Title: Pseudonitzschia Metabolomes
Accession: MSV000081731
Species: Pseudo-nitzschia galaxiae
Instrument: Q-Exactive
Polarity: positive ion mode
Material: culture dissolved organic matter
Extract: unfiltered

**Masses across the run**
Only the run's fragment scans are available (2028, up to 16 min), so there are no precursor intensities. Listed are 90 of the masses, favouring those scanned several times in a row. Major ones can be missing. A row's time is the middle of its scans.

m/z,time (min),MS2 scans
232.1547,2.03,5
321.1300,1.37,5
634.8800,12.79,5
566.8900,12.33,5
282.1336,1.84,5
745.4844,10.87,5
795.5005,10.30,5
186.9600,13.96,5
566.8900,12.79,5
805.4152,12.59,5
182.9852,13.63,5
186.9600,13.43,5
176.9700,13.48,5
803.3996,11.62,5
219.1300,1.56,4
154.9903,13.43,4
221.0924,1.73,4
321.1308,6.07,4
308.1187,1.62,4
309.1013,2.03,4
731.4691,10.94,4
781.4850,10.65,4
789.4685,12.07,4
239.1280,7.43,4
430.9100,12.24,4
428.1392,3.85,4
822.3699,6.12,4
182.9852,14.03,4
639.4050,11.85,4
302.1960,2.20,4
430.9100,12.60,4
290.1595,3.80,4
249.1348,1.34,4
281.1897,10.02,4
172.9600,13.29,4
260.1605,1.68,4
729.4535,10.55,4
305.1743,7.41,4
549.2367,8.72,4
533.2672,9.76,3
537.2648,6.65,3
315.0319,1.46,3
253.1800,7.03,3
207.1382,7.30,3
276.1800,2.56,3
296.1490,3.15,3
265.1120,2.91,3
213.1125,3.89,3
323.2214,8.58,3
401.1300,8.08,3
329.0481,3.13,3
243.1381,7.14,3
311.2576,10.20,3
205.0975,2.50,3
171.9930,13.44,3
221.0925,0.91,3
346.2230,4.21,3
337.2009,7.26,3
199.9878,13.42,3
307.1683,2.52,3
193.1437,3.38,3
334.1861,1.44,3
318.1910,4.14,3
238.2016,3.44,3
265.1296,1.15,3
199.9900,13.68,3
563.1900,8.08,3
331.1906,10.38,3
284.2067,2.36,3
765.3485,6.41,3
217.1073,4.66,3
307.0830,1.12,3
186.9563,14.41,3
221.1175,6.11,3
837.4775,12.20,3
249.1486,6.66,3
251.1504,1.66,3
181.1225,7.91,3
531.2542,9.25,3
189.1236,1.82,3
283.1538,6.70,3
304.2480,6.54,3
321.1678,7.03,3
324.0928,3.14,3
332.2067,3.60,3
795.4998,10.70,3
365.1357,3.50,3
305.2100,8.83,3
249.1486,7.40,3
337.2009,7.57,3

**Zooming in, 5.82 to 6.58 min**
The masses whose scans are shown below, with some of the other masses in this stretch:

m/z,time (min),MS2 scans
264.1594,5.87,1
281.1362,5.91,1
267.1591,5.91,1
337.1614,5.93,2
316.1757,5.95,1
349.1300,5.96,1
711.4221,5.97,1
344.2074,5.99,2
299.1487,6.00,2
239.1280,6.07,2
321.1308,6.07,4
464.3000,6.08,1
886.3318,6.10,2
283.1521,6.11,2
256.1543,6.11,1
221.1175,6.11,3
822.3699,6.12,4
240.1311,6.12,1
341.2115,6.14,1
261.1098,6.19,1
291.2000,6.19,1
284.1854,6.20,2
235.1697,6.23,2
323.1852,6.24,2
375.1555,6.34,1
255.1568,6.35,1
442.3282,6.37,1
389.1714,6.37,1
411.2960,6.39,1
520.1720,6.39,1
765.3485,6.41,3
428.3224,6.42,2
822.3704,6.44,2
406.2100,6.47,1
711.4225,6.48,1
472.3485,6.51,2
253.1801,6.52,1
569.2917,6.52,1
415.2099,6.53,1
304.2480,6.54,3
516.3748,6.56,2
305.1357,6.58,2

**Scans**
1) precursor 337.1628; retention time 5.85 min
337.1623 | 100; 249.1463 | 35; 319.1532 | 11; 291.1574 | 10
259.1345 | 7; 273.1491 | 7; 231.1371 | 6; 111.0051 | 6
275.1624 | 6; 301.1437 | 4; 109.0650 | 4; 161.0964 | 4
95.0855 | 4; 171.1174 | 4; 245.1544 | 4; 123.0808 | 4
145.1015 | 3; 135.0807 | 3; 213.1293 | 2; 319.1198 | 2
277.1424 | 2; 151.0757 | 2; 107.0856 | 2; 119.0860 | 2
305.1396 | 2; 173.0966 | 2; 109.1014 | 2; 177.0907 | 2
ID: Ion C16H26NaO6+, likely [M+Na]+ of C16H26O6; structure open. A better scan would help confirm this. Estimated probability 0.74.
Peaks:
- 337.1623: C16H26NaO6+ (precursor)
- 319.1532: C16H24NaO5+ loss of H2O
- 291.1574: C15H24NaO4+ loss of CH2O2
- 277.1424: C14H22NaO4+ loss of C2H4O2
- 275.1624: C15H24NaO3+ loss of CH2O3
- 249.1463: C13H22NaO3+ loss of C3H4O3
- 245.1544: C16H21O2+
- 177.0907: C11H13O2+
- 173.0966: C12H13O+
- 171.1174: C13H15+
- 161.0964: C11H13O+
- 151.0757: C9H11O2+ loss of C7H15NaO4
- 145.1015: C11H13+
- 135.0807: C9H11O+
- 123.0808: C8H11O+
- 119.0860: C9H11+
- 111.0051: C3H4NaO3+
- 109.1014: C8H13+
- 109.0650: C7H9O+
- 107.0856: C8H11+
- 95.0855: C7H11+

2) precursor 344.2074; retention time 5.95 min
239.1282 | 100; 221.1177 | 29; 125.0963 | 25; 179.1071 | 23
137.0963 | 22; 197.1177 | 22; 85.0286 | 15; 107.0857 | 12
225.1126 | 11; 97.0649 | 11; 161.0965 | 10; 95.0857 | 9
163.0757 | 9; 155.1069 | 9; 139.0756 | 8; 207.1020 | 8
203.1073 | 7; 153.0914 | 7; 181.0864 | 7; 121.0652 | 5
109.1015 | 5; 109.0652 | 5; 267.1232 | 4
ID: Ion C17H30NO6+, likely [M+NH4]+ of C17H26O6; structure open. Estimated probability 0.79.
Peaks:
- 267.1232: C14H19O5+
- 239.1282: C13H19O4+ loss of C4H11NO2
- 225.1126: C12H17O4+ loss of C5H13NO2
- 197.1177: C11H17O3+ loss of C6H13NO3
- 181.0864: C10H13O3+ loss of C7H17NO3
- 179.1071: C11H15O2+ loss of C6H15NO4
- 163.0757: C10H11O2+
- 161.0965: C11H13O+
- 155.1069: C9H15O2+ loss of C8H15NO4
- 153.0914: C9H13O2+ loss of C8H17NO4
- 139.0756: C8H11O2+
- 137.0963: C9H13O+
- 125.0963: C8H13O+
- 121.0652: C8H9O+
- 109.1015: C8H13+
- 109.0652: C7H9O+
- 107.0857: C8H11+
- 97.0649: C6H9O+
- 95.0857: C7H11+
- 85.0286: C4H5O2+

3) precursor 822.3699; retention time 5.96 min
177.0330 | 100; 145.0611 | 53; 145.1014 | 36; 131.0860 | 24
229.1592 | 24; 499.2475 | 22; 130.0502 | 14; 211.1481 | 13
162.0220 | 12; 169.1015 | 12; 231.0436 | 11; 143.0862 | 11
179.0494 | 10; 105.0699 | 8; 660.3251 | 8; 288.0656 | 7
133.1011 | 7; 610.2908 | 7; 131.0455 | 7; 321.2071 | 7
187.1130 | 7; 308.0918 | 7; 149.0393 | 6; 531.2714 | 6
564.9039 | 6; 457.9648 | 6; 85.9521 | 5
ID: Low-mass fragments fit 169.1015 C13H13+, 145.1014 C11H13+, 145.0611 C5H9N2O3+, 143.0862 C11H11+, 133.1011 C10H13+, 131.0860 C10H11+, 130.0502 C5H8NO3+, 105.0699 C8H9+. No confident formula. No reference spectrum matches.

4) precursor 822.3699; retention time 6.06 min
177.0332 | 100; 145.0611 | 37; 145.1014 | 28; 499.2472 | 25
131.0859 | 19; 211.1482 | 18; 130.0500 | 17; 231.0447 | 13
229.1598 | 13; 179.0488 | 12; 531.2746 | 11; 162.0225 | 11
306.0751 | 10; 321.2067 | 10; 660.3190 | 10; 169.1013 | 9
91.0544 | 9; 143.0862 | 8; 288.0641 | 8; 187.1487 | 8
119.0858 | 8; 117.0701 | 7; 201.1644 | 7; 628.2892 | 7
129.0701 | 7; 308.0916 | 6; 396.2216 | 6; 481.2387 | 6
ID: Low-mass fragments fit 169.1013 C13H13+, 145.1014 C11H13+, 145.0611 C5H9N2O3+, 143.0862 C11H11+, 131.0859 C10H11+, 130.0500 C5H8NO3+, 129.0701 C10H9+, 119.0858 C9H11+, 117.0701 C9H9+, 91.0544 C7H7+. No confident formula. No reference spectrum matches.

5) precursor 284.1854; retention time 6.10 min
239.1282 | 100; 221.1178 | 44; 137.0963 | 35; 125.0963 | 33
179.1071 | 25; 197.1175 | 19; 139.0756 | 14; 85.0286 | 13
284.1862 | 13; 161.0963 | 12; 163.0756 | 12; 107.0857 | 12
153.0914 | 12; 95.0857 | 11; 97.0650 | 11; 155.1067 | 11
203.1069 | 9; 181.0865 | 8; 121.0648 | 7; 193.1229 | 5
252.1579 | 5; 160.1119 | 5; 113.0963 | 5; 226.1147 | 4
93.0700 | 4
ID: Ion C15H26NO4+, likely [M+NH4]+ of C15H22O4; structure open. A better scan would help confirm this. Estimated probability 0.77.
Peaks:
- 284.1862: C15H26NO4+ (precursor)
- 239.1282: C13H19O4+ loss of C2H7N
- 221.1178: C13H17O3+
- 203.1069: C13H15O2+
- 197.1175: C11H17O3+ loss of C4H9NO
- 193.1229: C12H17O2+ loss of C3H9NO2
- 181.0865: C10H13O3+ loss of C5H13NO
- 179.1071: C11H15O2+ loss of C4H11NO2
- 155.1067: C9H15O2+ loss of C6H11NO2
- 153.0914: C9H13O2+ loss of C6H13NO2
- 139.0756: C8H11O2+ loss of C7H15NO2
- 137.0963: C9H13O+ loss of C6H13NO3
- 125.0963: C8H13O+ loss of C7H13NO3
- 121.0648: C8H9O+ loss of C7H17NO3
- 113.0963: C7H13O+ loss of C8H13NO3
- 107.0857: C8H11+ loss of C7H15NO4
- 97.0650: C6H9O+ loss of C9H17NO3
- 95.0857: C7H11+ loss of C8H15NO4
- 93.0700: C7H9+ loss of C8H17NO4
- 85.0286: C4H5O2+ loss of C11H21NO2

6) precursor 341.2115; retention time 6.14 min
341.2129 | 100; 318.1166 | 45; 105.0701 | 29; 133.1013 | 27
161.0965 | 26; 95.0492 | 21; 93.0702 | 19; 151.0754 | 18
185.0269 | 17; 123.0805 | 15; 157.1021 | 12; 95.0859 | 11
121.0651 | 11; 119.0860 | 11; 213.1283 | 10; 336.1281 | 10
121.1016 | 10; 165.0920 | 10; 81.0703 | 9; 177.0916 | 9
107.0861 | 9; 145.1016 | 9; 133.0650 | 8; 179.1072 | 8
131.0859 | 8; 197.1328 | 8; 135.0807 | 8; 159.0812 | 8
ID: Composition C22H29O3+; not identified further. Estimated probability 1.00.
Peaks:
- 341.2129: C22H29O3+ (precursor)
- 213.1283: C15H17O+ loss of C7H12O2
- 197.1328: C15H17+ loss of C7H12O3
- 179.1072: C11H15O2+ loss of C11H14O
- 177.0916: C11H13O2+ loss of C11H16O
- 165.0920: C10H13O2+ loss of C12H16O
- 161.0965: C11H13O+ loss of C11H16O2
- 159.0812: C11H11O+ loss of C11H18O2
- 157.1021: C12H13+ loss of C10H16O3
- 151.0754: C9H11O2+ loss of C13H18O
- 145.1016: C11H13+ loss of C11H16O3
- 135.0807: C9H11O+
- 133.1013: C10H13+
- 133.0650: C9H9O+
- 131.0859: C10H11+
- 123.0805: C8H11O+
- 121.1016: C9H13+
- 121.0651: C8H9O+
- 119.0860: C9H11+
- 107.0861: C8H11+
- 105.0701: C8H9+
- 95.0859: C7H11+
- 95.0492: C6H7O+
- 93.0702: C7H9+
- 81.0703: C6H9+

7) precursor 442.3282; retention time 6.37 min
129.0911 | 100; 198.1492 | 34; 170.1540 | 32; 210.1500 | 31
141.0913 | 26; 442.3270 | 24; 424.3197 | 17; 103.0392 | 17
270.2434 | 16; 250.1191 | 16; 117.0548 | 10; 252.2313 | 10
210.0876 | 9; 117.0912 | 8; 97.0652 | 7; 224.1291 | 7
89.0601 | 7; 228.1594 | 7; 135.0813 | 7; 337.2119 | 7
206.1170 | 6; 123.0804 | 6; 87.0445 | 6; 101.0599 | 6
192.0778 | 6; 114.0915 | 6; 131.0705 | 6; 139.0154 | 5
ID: Best ion formula, uncertain: C23H44N3O5+. Estimated probability 0.61.
Peaks:
- 442.3270: C23H44N3O5+ (precursor)
- 270.2434: C16H32NO2+ loss of C7H12N2O3
- 228.1594: C12H22NO3+
- 224.1291: C12H18NO3+
- 210.1500: C12H20NO2+
- 210.0876: C9H12N3O3+
- 206.1170: C12H16NO2+
- 198.1492: C11H20NO2+
- 192.0778: C9H10N3O2+
- 170.1540: C10H20NO+
- 141.0913: C8H13O2+
- 135.0813: C9H11O+
- 131.0705: C6H11O3+
- 129.0911: C7H13O2+
- 123.0804: C8H11O+
- 117.0912: C6H13O2+
- 117.0548: C5H9O3+
- 114.0915: C6H12NO+
- 103.0392: C4H7O3+
- 101.0599: C5H9O2+
- 97.0652: C6H9O+
- 87.0445: C4H7O2+

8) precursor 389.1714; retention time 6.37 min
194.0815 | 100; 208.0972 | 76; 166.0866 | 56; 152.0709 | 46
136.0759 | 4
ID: Ion C20H25N2O6+, likely [M+H]+ of C20H24N2O6; structure open. Estimated probability 0.87.
Peaks:
- 208.0972: C11H14NO3+ loss of C9H11NO3
- 194.0815: C10H12NO3+ loss of C10H13NO3
- 166.0866: C9H12NO2+
- 152.0709: C8H10NO2+
- 136.0759: C8H10NO+
Candidates for C20H24N2O6 [M+H]+, with the chance of each:
- COC(=O)CCc1c(Cc2[nH]c(C=O)c(C)c2CCC(=O)O)[nH]c(C=O)c1C 0.45
- other 0.55

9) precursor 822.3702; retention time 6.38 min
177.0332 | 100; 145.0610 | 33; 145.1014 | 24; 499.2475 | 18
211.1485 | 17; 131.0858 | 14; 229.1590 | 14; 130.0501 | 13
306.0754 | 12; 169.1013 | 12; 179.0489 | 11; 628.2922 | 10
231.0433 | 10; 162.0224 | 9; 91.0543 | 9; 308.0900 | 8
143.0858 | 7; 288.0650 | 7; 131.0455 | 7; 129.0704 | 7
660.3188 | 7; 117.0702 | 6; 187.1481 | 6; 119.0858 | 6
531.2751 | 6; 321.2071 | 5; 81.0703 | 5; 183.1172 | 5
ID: Low-mass fragments fit 169.1013 C13H13+, 145.1014 C11H13+, 145.0610 C5H9N2O3+, 143.0858 C11H11+, 131.0858 C10H11+, 130.0501 C5H8NO3+, 129.0704 C10H9+, 119.0858 C9H11+, 117.0702 C9H9+, 91.0543 C7H7+, 81.0703 C6H9+. No confident formula. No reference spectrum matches.

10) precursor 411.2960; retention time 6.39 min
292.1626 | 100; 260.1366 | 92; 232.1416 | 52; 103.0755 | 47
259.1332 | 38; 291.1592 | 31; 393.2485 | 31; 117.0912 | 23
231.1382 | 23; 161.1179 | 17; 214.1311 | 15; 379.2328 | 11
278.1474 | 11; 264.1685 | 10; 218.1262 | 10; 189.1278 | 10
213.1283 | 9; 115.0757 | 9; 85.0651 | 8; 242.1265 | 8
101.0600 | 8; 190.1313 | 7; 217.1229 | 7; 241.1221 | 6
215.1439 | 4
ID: Ion C20H43O8+, likely [M+H]+ of C20H42O8; structure open. Some main peaks are unassigned, so the spectrum may be mixed.

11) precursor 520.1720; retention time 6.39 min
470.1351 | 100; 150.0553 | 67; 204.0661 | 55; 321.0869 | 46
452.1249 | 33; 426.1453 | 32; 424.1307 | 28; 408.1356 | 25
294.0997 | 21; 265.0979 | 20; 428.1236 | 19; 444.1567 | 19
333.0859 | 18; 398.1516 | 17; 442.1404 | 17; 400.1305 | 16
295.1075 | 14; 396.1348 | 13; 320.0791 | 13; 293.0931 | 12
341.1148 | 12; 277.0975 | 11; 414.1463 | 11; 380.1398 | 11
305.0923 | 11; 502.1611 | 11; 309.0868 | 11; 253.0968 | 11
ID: Ion C27H26N3O8+, likely [M+H]+ of C27H25N3O8; structure open. Estimated probability 0.70.
Peaks:
- 502.1611: C27H24N3O7+ loss of H2O
- 470.1351: C26H20N3O6+
- 452.1249: C26H18N3O5+
- 444.1567: C25H22N3O5+ loss of C2H4O3
- 442.1404: C25H20N3O5+ loss of C2H6O3
- 428.1236: C24H18N3O5+ loss of C3H8O3
- 426.1453: C25H20N3O4+ loss of C2H6O4
- 424.1307: C25H18N3O4+
- 414.1463: C24H20N3O4+ loss of C3H6O4
- 408.1356: C25H18N3O3+
- 400.1305: C23H18N3O4+ loss of C4H8O4
- 396.1348: C24H18N3O3+ loss of C3H8O5
- 380.1398: C24H18N3O2+ loss of C3H8O6
- 341.1148: C18H17N2O5+ loss of C9H9NO3
- 333.0859: C16H15NO7+•
- 321.0869: C18H13N2O4+ loss of C9H13NO4
- 320.0791: C18H12N2O4+•
- 309.0868: C17H13N2O4+
- 305.0923: C18H13N2O3+
- 295.1075: C17H15N2O3+
- 294.0997: C17H14N2O3+•
- 293.0931: C17H13N2O3+
- 277.0975: C17H13N2O2+
- 265.0979: C16H13N2O2+
- 253.0968: C15H13N2O2+
- 204.0661: C11H10NO3+
- 150.0553: C8H8NO2+

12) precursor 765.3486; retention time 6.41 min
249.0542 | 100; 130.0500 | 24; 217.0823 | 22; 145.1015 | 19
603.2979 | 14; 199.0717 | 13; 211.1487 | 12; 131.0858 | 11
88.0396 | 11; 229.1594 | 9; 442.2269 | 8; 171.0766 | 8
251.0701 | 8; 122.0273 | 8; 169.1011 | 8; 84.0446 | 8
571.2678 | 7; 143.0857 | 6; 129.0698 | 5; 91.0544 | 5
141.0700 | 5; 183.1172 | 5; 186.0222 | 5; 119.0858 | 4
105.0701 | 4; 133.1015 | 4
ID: Losses from the precursor: C6H10O5 to 603.2979. Low-mass fragments fit 171.0766 C7H11N2O3+, 169.1011 C13H13+, 145.1015 C11H13+, 143.0857 C11H11+, 131.0858 C10H11+, 130.0500 C5H8NO3+, 129.0698 C10H9+, 91.0544 C7H7+, 88.0396 C3H6NO2+, 84.0446 C4H6NO+. No confident formula. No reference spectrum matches.

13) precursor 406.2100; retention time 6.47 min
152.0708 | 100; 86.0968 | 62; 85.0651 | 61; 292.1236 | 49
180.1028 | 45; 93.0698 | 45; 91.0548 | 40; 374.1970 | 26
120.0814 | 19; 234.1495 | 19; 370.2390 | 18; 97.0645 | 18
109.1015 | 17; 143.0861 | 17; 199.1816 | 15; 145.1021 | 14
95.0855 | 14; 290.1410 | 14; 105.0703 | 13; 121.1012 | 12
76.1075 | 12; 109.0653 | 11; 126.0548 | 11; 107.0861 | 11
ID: Low-mass fragments fit 152.0708 C8H10NO2+, 143.0861 C11H11+, 126.0548 C6H8NO2+, 121.1012 C9H13+, 120.0814 C8H10N+, 109.1015 C8H13+, 109.0653 C7H9O+, 107.0861 C8H11+, 105.0703 C8H9+, 97.0645 C6H9O+, 95.0855 C7H11+, 93.0698 C7H9+, 91.0548 C7H7+, 86.0968 C5H12N+, 85.0651 C5H9O+. No confident formula. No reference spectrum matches.

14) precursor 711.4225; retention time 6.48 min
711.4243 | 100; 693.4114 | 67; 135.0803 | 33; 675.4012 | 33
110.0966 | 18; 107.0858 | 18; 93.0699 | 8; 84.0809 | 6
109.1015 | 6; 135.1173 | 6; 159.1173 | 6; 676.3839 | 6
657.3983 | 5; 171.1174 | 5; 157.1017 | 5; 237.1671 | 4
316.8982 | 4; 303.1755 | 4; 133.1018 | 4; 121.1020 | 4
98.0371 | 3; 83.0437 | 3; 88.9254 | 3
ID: Best ion formula, uncertain: C40H59N2O9+. Another ion of the same compound would help confirm this. Estimated probability 0.57.
Peaks:
- 711.4243: C40H59N2O9+ (precursor)
- 693.4114: C40H57N2O8+ loss of H2O
- 676.3839: C40H54NO8+ loss of H2O + NH3
- 675.4012: C40H55N2O7+ loss of 2 H2O
- 657.3983: C38H57O9+ loss of C2H2N2
- 303.1755: C22H23O+
- 171.1174: C13H15+
- 159.1173: C12H15+
- 157.1017: C12H13+
- 135.1173: C10H15+
- 135.0803: C9H11O+
- 133.1018: C10H13+
- 121.1020: C9H13+
- 110.0966: C7H12N+
- 109.1015: C8H13+
- 107.0858: C8H11+
- 93.0699: C7H9+
- 84.0809: C5H10N+

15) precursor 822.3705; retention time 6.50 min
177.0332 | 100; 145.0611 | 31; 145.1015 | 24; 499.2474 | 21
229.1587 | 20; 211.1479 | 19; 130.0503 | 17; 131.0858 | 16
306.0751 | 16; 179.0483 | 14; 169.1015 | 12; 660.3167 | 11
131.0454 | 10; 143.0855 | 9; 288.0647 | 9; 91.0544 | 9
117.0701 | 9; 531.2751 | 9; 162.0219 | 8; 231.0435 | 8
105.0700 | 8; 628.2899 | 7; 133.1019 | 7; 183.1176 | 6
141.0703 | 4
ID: Losses from the precursor: C6H10O5 to 660.3167. Low-mass fragments fit 169.1015 C13H13+, 145.1015 C11H13+, 145.0611 C5H9N2O3+, 143.0855 C11H11+, 133.1019 C10H13+, 131.0858 C10H11+, 130.0503 C5H8NO3+, 117.0701 C9H9+, 105.0700 C8H9+, 91.0544 C7H7+. No confident formula. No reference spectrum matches.

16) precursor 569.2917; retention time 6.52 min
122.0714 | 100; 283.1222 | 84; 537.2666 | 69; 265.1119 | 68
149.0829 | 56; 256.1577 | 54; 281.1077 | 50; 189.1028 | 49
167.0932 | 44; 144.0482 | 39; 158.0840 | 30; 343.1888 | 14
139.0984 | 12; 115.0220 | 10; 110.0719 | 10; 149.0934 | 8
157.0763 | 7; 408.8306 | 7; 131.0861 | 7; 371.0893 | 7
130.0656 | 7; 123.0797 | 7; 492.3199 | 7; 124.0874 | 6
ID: Losses from the precursor: CH4O to 537.2666. Low-mass fragments fit 167.0932 C7H11N4O+, 157.0763 C10H9N2+, 131.0861 C10H11+, 130.0656 C9H8N+, 124.0874 C6H10N3+, 122.0714 C6H8N3+. No confident formula. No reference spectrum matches.

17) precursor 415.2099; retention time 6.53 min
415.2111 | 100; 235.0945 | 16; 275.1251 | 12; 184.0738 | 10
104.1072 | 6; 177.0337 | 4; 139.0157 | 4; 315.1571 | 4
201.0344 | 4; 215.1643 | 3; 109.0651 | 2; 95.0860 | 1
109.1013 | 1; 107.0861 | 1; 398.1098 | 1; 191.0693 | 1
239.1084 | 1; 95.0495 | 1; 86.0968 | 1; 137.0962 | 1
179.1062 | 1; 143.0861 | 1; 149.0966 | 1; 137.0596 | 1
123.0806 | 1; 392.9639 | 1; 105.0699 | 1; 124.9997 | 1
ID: Low-mass fragments fit 149.0966 C10H13O+, 143.0861 C11H11+, 137.0962 C9H13O+, 123.0806 C8H11O+, 109.1013 C8H13+, 109.0651 C7H9O+, 107.0861 C8H11+, 105.0699 C8H9+, 104.1072 C5H14NO+, 95.0860 C7H11+, 95.0495 C6H7O+, 86.0968 C5H12N+. No confident formula. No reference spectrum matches.

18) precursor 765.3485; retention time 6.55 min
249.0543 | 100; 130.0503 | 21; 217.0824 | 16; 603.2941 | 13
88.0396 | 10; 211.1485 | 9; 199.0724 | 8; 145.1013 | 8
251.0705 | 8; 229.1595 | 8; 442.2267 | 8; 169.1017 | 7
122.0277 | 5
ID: Losses from the precursor: C6H10O5 to 603.2941. Low-mass fragments fit 169.1017 C13H13+, 145.1013 C11H13+, 130.0503 C5H8NO3+, 88.0396 C3H6NO2+. No confident formula. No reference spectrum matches.

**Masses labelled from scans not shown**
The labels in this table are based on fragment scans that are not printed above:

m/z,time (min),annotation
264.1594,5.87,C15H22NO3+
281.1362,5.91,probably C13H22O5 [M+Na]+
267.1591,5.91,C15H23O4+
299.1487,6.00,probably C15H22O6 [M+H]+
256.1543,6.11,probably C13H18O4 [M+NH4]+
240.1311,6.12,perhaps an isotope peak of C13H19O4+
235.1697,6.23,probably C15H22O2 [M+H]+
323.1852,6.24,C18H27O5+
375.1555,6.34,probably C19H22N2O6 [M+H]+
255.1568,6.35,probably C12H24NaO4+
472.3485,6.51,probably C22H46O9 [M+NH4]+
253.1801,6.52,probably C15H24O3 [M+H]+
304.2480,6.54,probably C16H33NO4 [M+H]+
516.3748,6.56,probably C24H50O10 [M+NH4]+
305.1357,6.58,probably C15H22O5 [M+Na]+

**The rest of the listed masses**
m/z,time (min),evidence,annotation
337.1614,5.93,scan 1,probably C16H26O6 [M+Na]+
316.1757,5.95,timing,probably [M+NH4]+ of the molecule that gives 299.1487 (C15H22O6)
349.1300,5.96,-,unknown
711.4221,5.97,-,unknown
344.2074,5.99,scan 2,probably C17H26O6 [M+NH4]+
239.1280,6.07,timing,probably [M+H]+ of the molecule that gives 256.1543 (C13H18O4)
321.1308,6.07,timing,probably [M+Na]+ of the molecule that gives 299.1487 (C15H22O6)
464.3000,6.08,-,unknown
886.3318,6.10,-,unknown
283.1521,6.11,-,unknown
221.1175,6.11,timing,probably [M+H-H2O]+ of the molecule that gives 256.1543 (C13H18O4)
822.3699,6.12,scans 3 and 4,unknown
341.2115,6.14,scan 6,C22H29O3+
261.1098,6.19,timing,probably [M+Na]+ of the molecule that gives 256.1543 (C13H18O4)
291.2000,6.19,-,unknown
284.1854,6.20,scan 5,probably C15H22O4 [M+NH4]+
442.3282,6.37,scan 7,tentatively C23H44N3O5+
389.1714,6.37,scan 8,probably C20H24N2O6 [M+H]+
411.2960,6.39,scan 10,probably C20H42O8 [M+H]+ (the spectrum may be mixed)
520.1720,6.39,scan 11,probably C27H25N3O8 [M+H]+
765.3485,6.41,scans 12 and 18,unknown
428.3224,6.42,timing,probably [M+NH4]+ of the molecule that gives 411.2960 (C20H42O8)
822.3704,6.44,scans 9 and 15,unknown
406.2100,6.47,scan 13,unknown
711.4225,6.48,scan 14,tentatively C40H59N2O9+
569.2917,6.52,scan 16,unknown
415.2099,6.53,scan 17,unknown

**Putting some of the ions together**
- At 6.00 min, 3 masses probably come from one molecule, C15H22O6: 299.1487 [M+H]+, 321.1308 [M+Na]+ and 316.1757 [M+NH4]+.
- At 6.11 min, 4 masses probably come from one molecule, C13H18O4: 256.1543 [M+NH4]+, 239.1280 [M+H]+, 261.1098 [M+Na]+ and 221.1175 [M+H-H2O]+.
- At 6.39 min, 2 masses probably come from one molecule, C20H42O8: 411.2960 [M+H]+ and 428.3224 [M+NH4]+.